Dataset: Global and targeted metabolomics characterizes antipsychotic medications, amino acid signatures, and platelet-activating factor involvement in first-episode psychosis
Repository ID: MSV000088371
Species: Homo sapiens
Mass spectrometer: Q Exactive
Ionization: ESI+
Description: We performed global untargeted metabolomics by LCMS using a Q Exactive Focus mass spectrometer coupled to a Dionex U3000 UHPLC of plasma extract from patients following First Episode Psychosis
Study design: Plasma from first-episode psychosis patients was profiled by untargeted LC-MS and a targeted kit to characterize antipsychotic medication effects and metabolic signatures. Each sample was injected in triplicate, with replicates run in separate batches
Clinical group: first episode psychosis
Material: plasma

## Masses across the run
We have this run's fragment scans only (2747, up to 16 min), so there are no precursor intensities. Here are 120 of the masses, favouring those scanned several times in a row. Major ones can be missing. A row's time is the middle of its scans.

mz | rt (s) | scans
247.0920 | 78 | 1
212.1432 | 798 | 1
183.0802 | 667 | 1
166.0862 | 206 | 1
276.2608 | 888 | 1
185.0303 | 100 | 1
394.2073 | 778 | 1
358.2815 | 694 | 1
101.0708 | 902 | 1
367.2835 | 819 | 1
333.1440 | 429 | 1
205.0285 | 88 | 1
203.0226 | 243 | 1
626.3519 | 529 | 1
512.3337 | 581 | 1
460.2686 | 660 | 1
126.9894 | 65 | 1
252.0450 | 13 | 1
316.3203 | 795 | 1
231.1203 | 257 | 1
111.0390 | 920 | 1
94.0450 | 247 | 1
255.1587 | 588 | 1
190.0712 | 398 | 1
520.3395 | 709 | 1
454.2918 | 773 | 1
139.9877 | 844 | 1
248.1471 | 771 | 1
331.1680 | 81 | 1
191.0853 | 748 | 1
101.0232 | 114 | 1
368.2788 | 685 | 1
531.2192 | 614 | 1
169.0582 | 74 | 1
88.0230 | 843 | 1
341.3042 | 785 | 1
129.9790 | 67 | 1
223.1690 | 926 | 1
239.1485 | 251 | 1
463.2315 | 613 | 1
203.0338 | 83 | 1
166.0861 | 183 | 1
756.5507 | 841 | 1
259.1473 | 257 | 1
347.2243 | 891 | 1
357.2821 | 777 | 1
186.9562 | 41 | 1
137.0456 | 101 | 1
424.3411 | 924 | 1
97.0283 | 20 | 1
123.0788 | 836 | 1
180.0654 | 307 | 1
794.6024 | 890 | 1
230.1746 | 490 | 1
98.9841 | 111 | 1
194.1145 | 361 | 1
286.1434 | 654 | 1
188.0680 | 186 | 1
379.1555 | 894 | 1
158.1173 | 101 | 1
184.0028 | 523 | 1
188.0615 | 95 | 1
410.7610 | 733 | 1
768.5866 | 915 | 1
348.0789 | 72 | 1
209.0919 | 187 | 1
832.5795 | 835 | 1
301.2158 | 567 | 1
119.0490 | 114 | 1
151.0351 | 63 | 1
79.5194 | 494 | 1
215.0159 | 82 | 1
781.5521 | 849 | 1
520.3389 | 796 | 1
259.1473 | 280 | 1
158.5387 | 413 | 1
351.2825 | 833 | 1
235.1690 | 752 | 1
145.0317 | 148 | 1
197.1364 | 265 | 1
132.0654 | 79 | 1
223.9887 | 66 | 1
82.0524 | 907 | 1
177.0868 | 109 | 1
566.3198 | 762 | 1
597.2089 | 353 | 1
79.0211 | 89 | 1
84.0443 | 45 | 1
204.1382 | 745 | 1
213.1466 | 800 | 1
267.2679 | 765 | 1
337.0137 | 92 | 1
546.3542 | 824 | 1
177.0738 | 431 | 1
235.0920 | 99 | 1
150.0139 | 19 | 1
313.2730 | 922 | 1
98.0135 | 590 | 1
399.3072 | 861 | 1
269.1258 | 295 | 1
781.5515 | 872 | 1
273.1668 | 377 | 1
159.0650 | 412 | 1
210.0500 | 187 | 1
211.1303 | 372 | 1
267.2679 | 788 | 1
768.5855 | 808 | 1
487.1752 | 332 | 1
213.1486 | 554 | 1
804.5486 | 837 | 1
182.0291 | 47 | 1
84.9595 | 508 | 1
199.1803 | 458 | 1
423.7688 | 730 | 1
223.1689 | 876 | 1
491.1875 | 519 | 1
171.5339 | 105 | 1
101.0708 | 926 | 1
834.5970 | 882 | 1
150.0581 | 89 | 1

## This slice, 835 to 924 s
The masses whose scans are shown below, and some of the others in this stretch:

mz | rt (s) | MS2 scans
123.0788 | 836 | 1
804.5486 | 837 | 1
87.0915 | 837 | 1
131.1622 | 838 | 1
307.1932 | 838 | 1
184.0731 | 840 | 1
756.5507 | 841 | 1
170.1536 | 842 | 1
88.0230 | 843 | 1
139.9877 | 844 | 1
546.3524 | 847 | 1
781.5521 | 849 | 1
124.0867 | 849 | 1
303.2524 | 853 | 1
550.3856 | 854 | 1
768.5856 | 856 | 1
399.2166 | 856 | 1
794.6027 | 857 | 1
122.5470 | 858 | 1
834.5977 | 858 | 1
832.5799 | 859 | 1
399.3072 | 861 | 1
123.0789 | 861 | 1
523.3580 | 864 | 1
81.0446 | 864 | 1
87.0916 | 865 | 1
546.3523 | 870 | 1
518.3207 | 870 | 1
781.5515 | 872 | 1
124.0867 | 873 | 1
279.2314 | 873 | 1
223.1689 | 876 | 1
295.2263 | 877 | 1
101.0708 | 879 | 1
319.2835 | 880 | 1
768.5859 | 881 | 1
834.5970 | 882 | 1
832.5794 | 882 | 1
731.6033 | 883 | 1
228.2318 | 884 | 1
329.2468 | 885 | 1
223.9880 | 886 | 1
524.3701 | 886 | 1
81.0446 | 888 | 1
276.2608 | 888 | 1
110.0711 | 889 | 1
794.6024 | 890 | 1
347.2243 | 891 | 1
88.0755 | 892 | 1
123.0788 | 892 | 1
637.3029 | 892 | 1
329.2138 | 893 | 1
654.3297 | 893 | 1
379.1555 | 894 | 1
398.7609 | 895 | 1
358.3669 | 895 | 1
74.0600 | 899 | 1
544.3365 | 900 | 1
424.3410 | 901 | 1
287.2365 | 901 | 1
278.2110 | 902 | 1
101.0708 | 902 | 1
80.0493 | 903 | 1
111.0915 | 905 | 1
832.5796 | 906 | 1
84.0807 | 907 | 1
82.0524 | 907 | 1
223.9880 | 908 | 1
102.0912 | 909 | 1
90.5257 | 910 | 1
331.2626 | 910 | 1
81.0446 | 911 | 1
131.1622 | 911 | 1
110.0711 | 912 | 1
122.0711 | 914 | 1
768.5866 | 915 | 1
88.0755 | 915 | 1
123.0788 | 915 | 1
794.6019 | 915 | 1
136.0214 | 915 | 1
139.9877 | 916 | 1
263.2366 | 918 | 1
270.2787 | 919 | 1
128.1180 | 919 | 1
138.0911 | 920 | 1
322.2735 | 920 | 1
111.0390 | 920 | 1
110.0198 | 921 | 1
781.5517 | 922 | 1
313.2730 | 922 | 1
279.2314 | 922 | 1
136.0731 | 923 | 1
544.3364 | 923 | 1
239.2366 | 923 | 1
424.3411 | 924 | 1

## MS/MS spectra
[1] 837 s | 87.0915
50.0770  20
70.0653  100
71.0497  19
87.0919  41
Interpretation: C4H11N2+; most likely C4H10N2 as [M+H]+. No structure assigned. (p = 0.91).
Annotated peaks: 70.0653 C4H8N+ (NH3 lost) | 87.0919 precursor
Structure candidates for C4H10N2 [M+H]+, most likely first: 2-methylcyclopropane-1,1-diamine, CC1CC1(N)N: 0.07 | but-3-ene-2,2-diamine, C=CC(C)(N)N: 0.06 | but-3-ene-1,1-diamine, C=CCC(N)N: 0.03 | something else: 0.84

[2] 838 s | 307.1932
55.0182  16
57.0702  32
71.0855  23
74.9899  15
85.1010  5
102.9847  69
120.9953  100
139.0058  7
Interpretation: C15H31O4S+; most likely C15H30O4S as [M+H]+. No structure assigned. (p = 0.99).
Annotated peaks: 55.0182 C3H3O+ | 57.0702 C4H9+ | 71.0855 C5H11+ | 74.9899 C2H3OS+ | 85.1010 C6H13+ | 102.9847 C3H3O2S+ | 120.9953 C3H5O3S+ | 139.0058 C3H7O4S+
Structure candidates for C15H30O4S [M+H]+, most likely first: 3-dodecylsulfonylpropanoic acid, CCCCCCCCCCCCS(=O)(=O)CCC(=O)O: 0.16 | something else: 0.84

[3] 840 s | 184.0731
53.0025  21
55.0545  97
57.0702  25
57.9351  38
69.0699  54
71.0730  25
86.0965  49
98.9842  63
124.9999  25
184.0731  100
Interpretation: Composition C5H15NO4P+; not identified further. Possibly formed in the source. (p = 0.98).
Annotated peaks: 53.0025 C3HO+ | 55.0545 C4H7+ | 57.0702 C4H9+ | 69.0699 C5H9+ | 86.0965 C5H12N+ (H3PO4 lost) | 98.9842 H4O4P+ (C5H11N lost) | 124.9999 C2H6O4P+ (C3H9N lost) | 184.0731 precursor

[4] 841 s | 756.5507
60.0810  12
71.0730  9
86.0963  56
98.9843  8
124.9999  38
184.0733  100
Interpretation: Level 3: PC 34:3 | C42H78NO8P | [M+H]+. Only the total of carbons and double bonds is known.
Annotated peaks: 60.0810 C3H10N+ | 86.0963 C5H12N+ | 98.9843 H4O4P+ | 124.9999 C2H6O4P+ | 184.0733 C5H15NO4P+

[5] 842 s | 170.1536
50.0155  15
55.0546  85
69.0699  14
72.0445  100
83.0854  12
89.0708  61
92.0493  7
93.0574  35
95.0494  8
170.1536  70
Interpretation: Composition C10H20NO+; not identified further. (p = 1.00).
Annotated peaks: 50.0155 C4H2+• | 55.0546 C4H7+ | 69.0699 C5H9+ | 72.0445 C3H6NO+ (C7H14 lost) | 83.0854 C6H11+ (C4H9NO lost) | 170.1536 precursor

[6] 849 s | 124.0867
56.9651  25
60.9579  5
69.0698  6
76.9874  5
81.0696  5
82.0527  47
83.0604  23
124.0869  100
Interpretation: Composition C6H10N3+; not identified further. (p = 0.99).
Annotated peaks: 69.0698 C5H9+ (CHN3 lost) | 83.0604 C4H7N2+ (C2H3N lost) | 124.0869 precursor

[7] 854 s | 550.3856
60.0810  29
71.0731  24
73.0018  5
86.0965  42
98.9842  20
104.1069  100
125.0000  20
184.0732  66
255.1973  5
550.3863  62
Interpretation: [M+H]+ of LPC 20:1, C28H56NO7P (rule-based lipid annotation). Double-bond position and branching are not determined.
Annotated peaks: 60.0810 C3H10N+ | 86.0965 C5H12N+ | 98.9842 H4O4P+ | 104.1069 C5H14NO+ | 125.0000 C2H6O4P+ | 184.0732 C5H15NO4P+ | 550.3863 precursor

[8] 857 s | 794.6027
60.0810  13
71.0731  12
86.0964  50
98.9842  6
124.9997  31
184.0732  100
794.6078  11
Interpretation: ether phosphatidylcholine; PC O-38:5; C46H84NO7P; [M+H]+. Sum composition; the individual chains are not resolved.
Annotated peaks: 60.0810 C3H10N+ | 86.0964 C5H12N+ | 98.9842 H4O4P+ | 124.9997 C2H6O4P+ | 184.0732 C5H15NO4P+ | 794.6078 precursor

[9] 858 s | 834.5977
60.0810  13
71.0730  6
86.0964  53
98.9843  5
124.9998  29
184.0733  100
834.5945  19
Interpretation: phosphatidylcholine; PC 40:6; C48H84NO8P; [M+H]+. Sum composition; the individual chains are not resolved.
Annotated peaks: 60.0810 C3H10N+ | 86.0964 C5H12N+ | 98.9843 H4O4P+ | 124.9998 C2H6O4P+ | 184.0733 C5H15NO4P+ | 834.5945 precursor

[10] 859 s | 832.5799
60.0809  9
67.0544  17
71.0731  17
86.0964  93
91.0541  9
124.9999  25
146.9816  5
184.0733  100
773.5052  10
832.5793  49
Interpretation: Composition C46H84NNaO8P+; not identified further. (p = 0.93). Likely class: Glycerophospholipids. Another ion of the same compound would help confirm this.
Annotated peaks: 60.0809 C3H10N+ | 67.0544 C5H7+ | 86.0964 C5H12N+ | 91.0541 C7H7+ | 146.9816 C2H5NaO4P+ | 832.5793 precursor

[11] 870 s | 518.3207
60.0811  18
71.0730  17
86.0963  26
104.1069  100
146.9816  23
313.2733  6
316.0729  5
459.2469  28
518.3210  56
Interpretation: LPC 16:0, C24H50NO7P, [M+Na]+ (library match). Class: lysophosphatidylcholine.
Annotated peaks: 86.0963 C5H12N+ | 104.1069 C5H14NO+ | 146.9816 C2H5NaO4P+ | 313.2733 C19H37O3+ | 459.2469 C21H41NaO7P+ (C3H9N lost) | 518.3210 precursor

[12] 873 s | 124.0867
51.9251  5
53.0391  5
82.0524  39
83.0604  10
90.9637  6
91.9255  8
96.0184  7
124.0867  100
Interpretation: Composition C6H10N3+; not identified further. (p = 0.99).
Annotated peaks: 53.0391 C4H5+ (C2H5N3 lost) | 83.0604 C4H7N2+ (C2H3N lost) | 124.0867 precursor

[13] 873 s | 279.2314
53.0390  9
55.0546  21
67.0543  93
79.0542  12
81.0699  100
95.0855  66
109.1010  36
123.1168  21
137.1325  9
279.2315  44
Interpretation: Composition C18H31O2+; not identified further. (p = 1.00). Likely class: Fatty Acyls.
Annotated peaks: 53.0390 C4H5+ | 55.0546 C4H7+ | 67.0543 C5H7+ | 79.0542 C6H7+ | 81.0699 C6H9+ | 95.0855 C7H11+ | 109.1010 C8H13+ | 123.1168 C9H15+ | 137.1325 C10H17+ | 279.2315 precursor

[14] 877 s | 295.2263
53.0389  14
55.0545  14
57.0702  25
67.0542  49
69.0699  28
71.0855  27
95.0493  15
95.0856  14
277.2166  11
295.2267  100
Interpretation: Composition C18H31O3+; not identified further. (p = 1.00).
Annotated peaks: 53.0389 C4H5+ | 55.0545 C4H7+ | 57.0702 C4H9+ | 67.0542 C5H7+ | 69.0699 C5H9+ | 71.0855 C5H11+ | 95.0493 C6H7O+ | 95.0856 C7H11+ | 277.2166 C18H29O2+ (H2O lost) | 295.2267 precursor

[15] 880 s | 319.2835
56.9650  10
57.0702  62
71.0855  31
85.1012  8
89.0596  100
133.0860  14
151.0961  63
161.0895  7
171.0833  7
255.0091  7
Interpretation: Level 2: Triethylene Glycol Monododecyl Ether | C18H38O4 | [M+H]+ | CCCCCCCCCCCCOCCOCCOCCO The spectrum does not place double bonds or branches.
Annotated peaks: 57.0702 C4H9+ | 71.0855 C5H11+ | 85.1012 C6H13+ | 151.0961 C6H15O4+

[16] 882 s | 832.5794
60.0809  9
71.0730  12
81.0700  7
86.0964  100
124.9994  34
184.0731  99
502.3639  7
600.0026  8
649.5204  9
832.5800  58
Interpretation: [M+H]+ of PC 40:7, C48H82NO8P. (p = 0.91).
Annotated peaks: 60.0809 C3H10N+ | 81.0700 C6H9+ | 86.0964 C5H12N+ | 124.9994 C2H6O4P+ | 184.0731 C5H15NO4P+ | 502.3639 C27H53NO5P+ | 649.5204 C43H69O4+ | 832.5800 precursor

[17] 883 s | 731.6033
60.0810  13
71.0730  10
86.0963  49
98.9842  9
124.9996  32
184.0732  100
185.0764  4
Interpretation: Lipid: SM 36:1;O2 (C41H83N2O6P, [M+H]+). Only the total of carbons and double bonds is known.
Annotated peaks: 60.0810 C3H10N+ | 86.0963 C5H12N+ | 98.9842 H4O4P+ | 124.9996 C2H6O4P+ | 184.0732 C5H15NO4P+

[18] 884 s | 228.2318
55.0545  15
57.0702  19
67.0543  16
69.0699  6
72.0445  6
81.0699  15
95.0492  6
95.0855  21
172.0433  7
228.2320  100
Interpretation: C14H30NO+; most likely C14H29NO as [M+H]+. No structure assigned. (p = 0.83).
Annotated peaks: 55.0545 C4H7+ | 57.0702 C4H9+ | 67.0543 C5H7+ | 69.0699 C5H9+ | 72.0445 C3H6NO+ | 81.0699 C6H9+ | 95.0855 C7H11+ | 228.2320 precursor
Structure candidates for C14H29NO [M+H]+, most likely first: 14-aminotetradecan-2-one, CC(=O)CCCCCCCCCCCCN: 0.06 | Tetradecanamide, CCCCCCCCCCCCCC(N)=O: 0.04 | something else: 0.90

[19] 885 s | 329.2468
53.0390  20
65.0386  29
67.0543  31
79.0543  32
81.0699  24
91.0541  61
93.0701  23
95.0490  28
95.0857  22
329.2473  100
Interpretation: Tentative: FA 22:6 (C22H32O2, [M+H]+). Double-bond position and branching are not determined. (fatty acid).
Annotated peaks: 67.0543 C5H7+ | 79.0543 C6H7+ | 81.0699 C6H9+ | 91.0541 C7H7+ | 93.0701 C7H9+ | 95.0490 C6H7O+ | 95.0857 C7H11+ | 329.2473 precursor

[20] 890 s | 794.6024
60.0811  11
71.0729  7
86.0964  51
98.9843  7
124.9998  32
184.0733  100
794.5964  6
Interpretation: [M+H]+ of PC O-38:5, C46H84NO7P (rule-based lipid annotation).
Annotated peaks: 60.0811 C3H10N+ | 86.0964 C5H12N+ | 98.9843 H4O4P+ | 124.9998 C2H6O4P+ | 184.0733 C5H15NO4P+ | 794.5964 precursor

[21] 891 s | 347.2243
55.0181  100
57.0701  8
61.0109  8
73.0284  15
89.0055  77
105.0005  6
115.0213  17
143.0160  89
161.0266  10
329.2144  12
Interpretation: Tentatively 3-(3-dodecoxy-3-oxopropyl)sulfanylpropanoic acid, CCCCCCCCCCCCOC(=O)CCSCCC(=O)O or a related isomer (C18H34O4S, [M+H]+). (p = 0.66). Likely class: Carboxylic acids and derivatives.
Annotated peaks: 55.0181 C3H3O+ | 57.0701 C4H9+ | 61.0109 C2H5S+ | 73.0284 C3H5O2+ | 89.0055 C3H5OS+ | 105.0005 C3H5O2S+ | 115.0213 C5H7OS+ | 143.0160 C6H7O2S+ | 161.0266 C6H9O3S+ | 329.2144 C18H33O3S+ (H2O lost)

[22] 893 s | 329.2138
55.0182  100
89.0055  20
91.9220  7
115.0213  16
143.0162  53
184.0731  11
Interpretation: Appears at about the same time as scan 21, and together they fit one molecule, C18H34O4S, as [M+H]+ there and [M+H-H2O]+ here. The ion is then C18H33O3S+.
Annotated peaks: 55.0182 C3H3O+ | 89.0055 C3H5OS+ | 115.0213 C5H7OS+ | 143.0162 C6H7O2S+

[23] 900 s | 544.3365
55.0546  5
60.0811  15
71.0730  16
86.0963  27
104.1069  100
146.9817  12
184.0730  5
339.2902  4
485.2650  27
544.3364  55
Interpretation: C26H52NO7P, [M+Na]+: LPC 18:1 or an isomer (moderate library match). Compound class: lysophosphatidylcholine.
Annotated peaks: 86.0963 C5H12N+ | 104.1069 C5H14NO+ | 146.9817 C2H5NaO4P+ | 339.2902 C21H39O3+ | 485.2650 C23H43NaO7P+ (C3H9N lost) | 544.3364 precursor

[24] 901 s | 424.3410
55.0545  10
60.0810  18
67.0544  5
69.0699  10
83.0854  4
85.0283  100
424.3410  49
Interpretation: Composition C25H46NO4+; not identified further. (p = 1.00). Likely class: Fatty Acyls.
Annotated peaks: 55.0545 C4H7+ | 60.0810 C3H10N+ | 67.0544 C5H7+ | 69.0699 C5H9+ | 83.0854 C6H11+ | 85.0283 C4H5O2+ | 424.3410 precursor

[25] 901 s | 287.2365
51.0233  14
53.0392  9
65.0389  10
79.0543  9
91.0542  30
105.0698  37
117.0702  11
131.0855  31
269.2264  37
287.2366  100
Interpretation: Composition C20H31O+; not identified further. (p = 1.00).
Annotated peaks: 51.0233 C4H3+ | 53.0392 C4H5+ | 65.0389 C5H5+ | 79.0543 C6H7+ | 91.0542 C7H7+ | 105.0698 C8H9+ | 117.0702 C9H9+ | 131.0855 C10H11+ | 269.2264 C20H29+ (H2O lost) | 287.2366 precursor

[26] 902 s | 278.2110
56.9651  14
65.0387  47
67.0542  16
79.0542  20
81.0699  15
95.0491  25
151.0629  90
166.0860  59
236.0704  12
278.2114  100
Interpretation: 2-Ethylhexyl 4-(dimethylamino)benzoate, CCCCC(CC)COC(=O)c1ccc(N(C)C)cc1; C17H27NO2, [M+H]+. No standard was run. (p = 0.90). Likely class: Benzene and substituted derivatives.
Annotated peaks: 65.0387 C5H5+ | 67.0542 C5H7+ | 79.0542 C6H7+ | 81.0699 C6H9+ | 95.0491 C6H7O+ | 151.0629 C8H9NO2+• | 166.0860 C9H12NO2+ from *OC(=O)c1ccc(N(C)C)cc1 | 278.2114 precursor
Structure candidates for C17H27NO2 [M+H]+, most likely first: 2-Ethylhexyl 4-(dimethylamino)benzoate, CCCCC(CC)COC(=O)c1ccc(N(C)C)cc1: 0.90 | something else: 0.10

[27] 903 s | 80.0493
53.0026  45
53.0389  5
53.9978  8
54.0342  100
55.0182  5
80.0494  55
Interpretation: Composition C5H6N+; not identified further. (p = 0.99).
Annotated peaks: 53.0389 C4H5+ (HCN lost) | 54.0342 C3H4N+ (C2H2 lost) | 80.0494 precursor

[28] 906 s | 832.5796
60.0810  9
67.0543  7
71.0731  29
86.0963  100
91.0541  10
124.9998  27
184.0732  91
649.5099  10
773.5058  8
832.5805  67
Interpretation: Composition C46H84NNaO8P+; not identified further. (p = 0.95). Likely class: Glycerophospholipids. Another ion of the same compound would help confirm this.
Annotated peaks: 60.0810 C3H10N+ | 67.0543 C5H7+ | 86.0963 C5H12N+ | 91.0541 C7H7+ | 773.5058 C43H75NaO8P+ (C3H9N lost) | 832.5805 precursor

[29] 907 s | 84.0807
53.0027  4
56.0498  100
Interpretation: C5H10N+; most likely C5H9N as [M+H]+. No structure assigned. (p = 0.95).
Annotated peaks: 56.0498 C3H6N+ (C2H4 lost)
Structure candidates for C5H9N [M+H]+, most likely first: 2-Methylbutyronitrile, CCC(C)C#N: 0.15 | 1-methyl-1-azaspiro[2.2]pentane, CN1CC12CC2: 0.03 | something else: 0.82

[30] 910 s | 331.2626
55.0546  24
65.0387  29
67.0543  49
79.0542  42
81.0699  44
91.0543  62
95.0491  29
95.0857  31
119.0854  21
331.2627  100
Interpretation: Composition C22H35O2+; not identified further. (p = 1.00).
Annotated peaks: 55.0546 C4H7+ | 65.0387 C5H5+ | 67.0543 C5H7+ | 79.0542 C6H7+ | 81.0699 C6H9+ | 91.0543 C7H7+ | 95.0491 C6H7O+ | 95.0857 C7H11+ | 119.0854 C9H11+ | 331.2627 precursor

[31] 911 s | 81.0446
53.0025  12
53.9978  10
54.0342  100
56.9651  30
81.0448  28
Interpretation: Composition C4H5N2+; not identified further. Possibly formed in the source. (p = 0.98).
Annotated peaks: 54.0342 C3H4N+ (HCN lost) | 81.0448 precursor

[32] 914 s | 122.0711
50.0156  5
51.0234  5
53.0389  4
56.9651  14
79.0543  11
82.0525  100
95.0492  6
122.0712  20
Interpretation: Composition C6H8N3+; not identified further. (p = 1.00).
Annotated peaks: 51.0234 C4H3+ (C2H5N3 lost) | 53.0389 C4H5+ (C2H3N3 lost) | 122.0712 precursor

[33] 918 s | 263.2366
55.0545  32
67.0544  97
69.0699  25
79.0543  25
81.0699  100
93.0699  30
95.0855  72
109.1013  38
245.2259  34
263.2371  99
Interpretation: Composition C18H31O+; not identified further. (p = 1.00). Likely class: Fatty Acyls.
Annotated peaks: 55.0545 C4H7+ | 67.0544 C5H7+ | 69.0699 C5H9+ | 79.0543 C6H7+ | 81.0699 C6H9+ | 93.0699 C7H9+ | 95.0855 C7H11+ | 109.1013 C8H13+ | 245.2259 C18H29+ (H2O lost) | 263.2371 precursor

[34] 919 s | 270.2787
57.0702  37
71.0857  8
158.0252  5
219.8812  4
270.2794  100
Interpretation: Composition C17H36NO+; not identified further. (p = 1.00).
Annotated peaks: 57.0702 C4H9+ | 71.0857 C5H11+ | 270.2794 precursor

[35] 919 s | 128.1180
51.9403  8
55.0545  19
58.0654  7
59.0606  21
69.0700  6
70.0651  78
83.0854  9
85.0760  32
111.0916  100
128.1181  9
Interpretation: C6H14N3+; most likely C6H13N3 as [M+H]+. No structure assigned. (p = 0.89).
Annotated peaks: 55.0545 C4H7+ (C2H7N3 lost) | 58.0654 C3H8N+ (C3H6N2 lost) | 59.0606 C2H7N2+ (C4H7N lost) | 69.0700 C5H9+ (CH5N3 lost) | 70.0651 C4H8N+ (C2H6N2 lost) | 85.0760 C4H9N2+ (C2H5N lost) | 111.0916 C6H11N2+ (NH3 lost) | 128.1181 precursor
Structure candidates for C6H13N3 [M+H]+, most likely first: 2-(2-methyl-4,5-dihydroimidazol-1-yl)ethanamine, CC1=NCCN1CCN: 0.23 | (2-methyl-1,4,5,6-tetrahydropyrimidin-6-yl)methanamine, CC1=NCCC(CN)N1: 0.06 | 2,6-dimethyl-1,4,5,6-tetrahydropyrimidin-4-amine, CC1=NC(N)CC(C)N1: 0.04 | something else: 0.67

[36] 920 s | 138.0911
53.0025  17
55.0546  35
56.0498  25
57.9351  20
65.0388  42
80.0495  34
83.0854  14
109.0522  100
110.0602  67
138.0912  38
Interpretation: C8H12NO+; most likely C8H11NO as [M+H]+. No structure assigned. (p = 0.96). Likely class: Phenol ethers.
Annotated peaks: 53.0025 C3HO+ (C5H11N lost) | 55.0546 C4H7+ (C4H5NO lost) | 56.0498 C3H6N+ (C5H6O lost) | 65.0388 C5H5+ (C3H7NO lost) | 80.0495 C5H6N+ (C3H6O lost) | 83.0854 C6H11+ (C2HNO lost) | 109.0522 C6H7NO+• | 110.0602 C6H8NO+ (C2H4 lost) | 138.0912 precursor
Structure candidates for C8H11NO [M+H]+, most likely first: o-phenetidine, CCOc1ccccc1N: 0.49 | p-phenetidine, CCOc1ccc(N)cc1: 0.11 | something else: 0.40

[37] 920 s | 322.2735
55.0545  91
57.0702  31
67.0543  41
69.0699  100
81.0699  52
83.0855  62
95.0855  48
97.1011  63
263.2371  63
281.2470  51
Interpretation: Composition C20H36NO2+; not identified further. (p = 0.97).
Annotated peaks: 55.0545 C4H7+ | 57.0702 C4H9+ | 67.0543 C5H7+ | 69.0699 C5H9+ | 81.0699 C6H9+ | 83.0855 C6H11+ | 95.0855 C7H11+ | 97.1011 C7H13+ | 263.2371 C18H31O+ (C2H5NO lost) | 281.2470 C18H33O2+ (C2H3N lost)

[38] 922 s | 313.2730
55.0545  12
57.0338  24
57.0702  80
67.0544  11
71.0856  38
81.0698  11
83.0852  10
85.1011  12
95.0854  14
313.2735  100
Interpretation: Composition C19H37O3+; not identified further. (p = 1.00). Likely class: Glycerolipids.
Annotated peaks: 55.0545 C4H7+ | 57.0338 C3H5O+ | 57.0702 C4H9+ | 67.0544 C5H7+ | 71.0856 C5H11+ | 81.0698 C6H9+ | 83.0852 C6H11+ | 85.1011 C6H13+ | 95.0854 C7H11+ | 313.2735 precursor

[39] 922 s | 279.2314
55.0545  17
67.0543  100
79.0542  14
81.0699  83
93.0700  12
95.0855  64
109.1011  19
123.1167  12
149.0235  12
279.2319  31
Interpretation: Composition C18H31O2+; not identified further. (p = 1.00). Likely class: Fatty Acyls.
Annotated peaks: 55.0545 C4H7+ | 67.0543 C5H7+ | 79.0542 C6H7+ | 81.0699 C6H9+ | 93.0700 C7H9+ | 95.0855 C7H11+ | 109.1011 C8H13+ | 123.1167 C9H15+ | 279.2319 precursor

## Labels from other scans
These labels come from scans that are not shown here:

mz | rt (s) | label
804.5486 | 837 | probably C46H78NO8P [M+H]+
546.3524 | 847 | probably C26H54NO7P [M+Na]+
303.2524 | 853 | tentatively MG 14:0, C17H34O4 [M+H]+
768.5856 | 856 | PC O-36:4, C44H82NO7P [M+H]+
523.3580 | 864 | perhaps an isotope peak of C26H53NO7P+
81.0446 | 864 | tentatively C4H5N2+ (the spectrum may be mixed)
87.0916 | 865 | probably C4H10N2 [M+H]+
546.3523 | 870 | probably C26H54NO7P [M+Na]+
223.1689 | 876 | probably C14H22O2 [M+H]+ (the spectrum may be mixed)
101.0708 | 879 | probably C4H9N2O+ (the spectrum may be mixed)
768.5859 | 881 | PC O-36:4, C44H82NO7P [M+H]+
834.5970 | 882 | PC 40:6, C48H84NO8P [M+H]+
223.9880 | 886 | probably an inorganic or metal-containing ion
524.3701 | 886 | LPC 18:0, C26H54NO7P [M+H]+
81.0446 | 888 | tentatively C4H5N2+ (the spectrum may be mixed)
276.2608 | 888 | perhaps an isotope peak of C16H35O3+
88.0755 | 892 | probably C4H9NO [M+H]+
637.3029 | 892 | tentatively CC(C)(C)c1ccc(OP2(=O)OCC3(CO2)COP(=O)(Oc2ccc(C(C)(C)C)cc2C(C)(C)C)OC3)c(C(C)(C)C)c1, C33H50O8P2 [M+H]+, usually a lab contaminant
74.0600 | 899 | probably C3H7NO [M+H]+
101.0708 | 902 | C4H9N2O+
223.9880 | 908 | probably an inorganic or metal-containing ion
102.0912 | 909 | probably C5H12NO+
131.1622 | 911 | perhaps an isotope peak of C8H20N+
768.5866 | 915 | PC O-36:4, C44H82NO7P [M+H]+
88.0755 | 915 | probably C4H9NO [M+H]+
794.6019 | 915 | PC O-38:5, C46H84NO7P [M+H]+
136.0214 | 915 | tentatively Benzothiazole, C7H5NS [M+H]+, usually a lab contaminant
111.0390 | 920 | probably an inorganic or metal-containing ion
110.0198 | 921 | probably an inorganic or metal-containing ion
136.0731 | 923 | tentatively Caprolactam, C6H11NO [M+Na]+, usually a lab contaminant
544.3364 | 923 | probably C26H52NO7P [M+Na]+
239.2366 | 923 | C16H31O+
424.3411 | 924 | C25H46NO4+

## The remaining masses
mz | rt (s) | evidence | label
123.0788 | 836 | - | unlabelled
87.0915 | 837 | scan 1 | probably C4H10N2 [M+H]+
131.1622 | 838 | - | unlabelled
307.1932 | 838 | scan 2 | probably C15H30O4S [M+H]+
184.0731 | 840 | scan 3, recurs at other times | C5H15NO4P+ (perhaps background, or a peak's tail)
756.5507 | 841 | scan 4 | PC 34:3, C42H78NO8P [M+H]+
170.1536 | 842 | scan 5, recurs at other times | C10H20NO+ (perhaps background, or a peak's tail)
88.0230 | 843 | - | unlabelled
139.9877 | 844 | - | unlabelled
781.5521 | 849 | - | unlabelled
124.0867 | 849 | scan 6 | C6H10N3+
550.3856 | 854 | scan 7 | LPC 20:1, C28H56NO7P [M+H]+
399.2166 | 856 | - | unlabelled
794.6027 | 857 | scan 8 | PC O-38:5, C46H84NO7P [M+H]+
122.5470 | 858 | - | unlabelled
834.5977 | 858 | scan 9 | PC 40:6, C48H84NO8P [M+H]+
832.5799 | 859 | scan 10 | probably C46H84NNaO8P+
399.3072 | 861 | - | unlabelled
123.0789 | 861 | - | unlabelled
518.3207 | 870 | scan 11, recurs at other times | putatively LPC 16:0, C24H50NO7P [M+Na]+ (perhaps background, or a peak's tail)
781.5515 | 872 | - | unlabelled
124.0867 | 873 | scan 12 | C6H10N3+
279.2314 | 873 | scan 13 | C18H31O2+
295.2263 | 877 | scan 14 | C18H31O3+
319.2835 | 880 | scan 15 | putatively Triethylene Glycol Monododecyl Ether or an isomer, C18H38O4 [M+H]+, usually a lab contaminant
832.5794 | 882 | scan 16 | PC 40:7, C48H82NO8P [M+H]+
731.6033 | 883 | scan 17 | SM 36:1;O2, C41H83N2O6P [M+H]+
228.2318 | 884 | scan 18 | probably C14H29NO [M+H]+
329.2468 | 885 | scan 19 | tentatively FA 22:6 or an isomer, C22H32O2 [M+H]+
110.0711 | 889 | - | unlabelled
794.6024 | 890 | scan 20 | PC O-38:5, C46H84NO7P [M+H]+
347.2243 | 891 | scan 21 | tentatively 3-(3-dodecoxy-3-oxopropyl)sulfanylpropanoic acid or an isomer, C18H34O4S [M+H]+, usually a lab contaminant
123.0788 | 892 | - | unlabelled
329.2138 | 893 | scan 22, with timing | probably [M+H-H2O]+ of the molecule that gives 347.2243 (C18H34O4S), usually a lab contaminant
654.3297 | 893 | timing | probably [M+NH4]+ of the molecule that gives 637.3029 (C33H50O8P2), usually a lab contaminant
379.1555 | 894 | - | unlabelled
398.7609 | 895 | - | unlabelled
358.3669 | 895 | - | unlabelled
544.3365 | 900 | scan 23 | tentatively LPC 18:1 or an isomer, C26H52NO7P [M+Na]+
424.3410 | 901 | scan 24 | C25H46NO4+
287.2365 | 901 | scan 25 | C20H31O+
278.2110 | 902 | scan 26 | 2-Ethylhexyl 4-(dimethylamino)benzoate, C17H27NO2 [M+H]+
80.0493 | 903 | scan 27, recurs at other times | C5H6N+ (perhaps background, or a peak's tail)
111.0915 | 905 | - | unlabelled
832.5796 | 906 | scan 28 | probably C46H84NNaO8P+
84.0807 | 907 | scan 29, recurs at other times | probably C5H9N [M+H]+ (perhaps background, or a peak's tail)
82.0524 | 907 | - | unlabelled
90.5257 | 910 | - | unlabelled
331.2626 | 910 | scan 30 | C22H35O2+
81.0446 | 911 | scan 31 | probably C4H5N2+
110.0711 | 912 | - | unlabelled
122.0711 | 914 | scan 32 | C6H8N3+
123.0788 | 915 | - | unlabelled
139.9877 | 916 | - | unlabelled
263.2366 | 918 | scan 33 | C18H31O+
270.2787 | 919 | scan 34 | C17H36NO+
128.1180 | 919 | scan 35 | probably C6H13N3 [M+H]+
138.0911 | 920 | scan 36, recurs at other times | probably C8H11NO [M+H]+ (perhaps background, or a peak's tail)
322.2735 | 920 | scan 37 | C20H36NO2+
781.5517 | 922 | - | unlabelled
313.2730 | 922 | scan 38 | C19H37O3+
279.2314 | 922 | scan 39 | C18H31O2+

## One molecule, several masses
- At 891 s, 2 masses probably come from one molecule, tentatively 3-(3-dodecoxy-3-oxopropyl)sulfanylpropanoic acid or an isomer (C18H34O4S), usually a lab contaminant: 347.2243 [M+H]+ and 329.2138 [M+H-H2O]+.
- At 892 s, 2 masses probably come from one molecule, tentatively CC(C)(C)c1ccc(OP2(=O)OCC3(CO2)COP(=O)(Oc2ccc(C(C)(C)C)cc2C(C)(C)C)OC3)c(C(C)(C)C)c1 (C33H50O8P2), usually a lab contaminant: 637.3029 [M+H]+ and 654.3297 [M+NH4]+.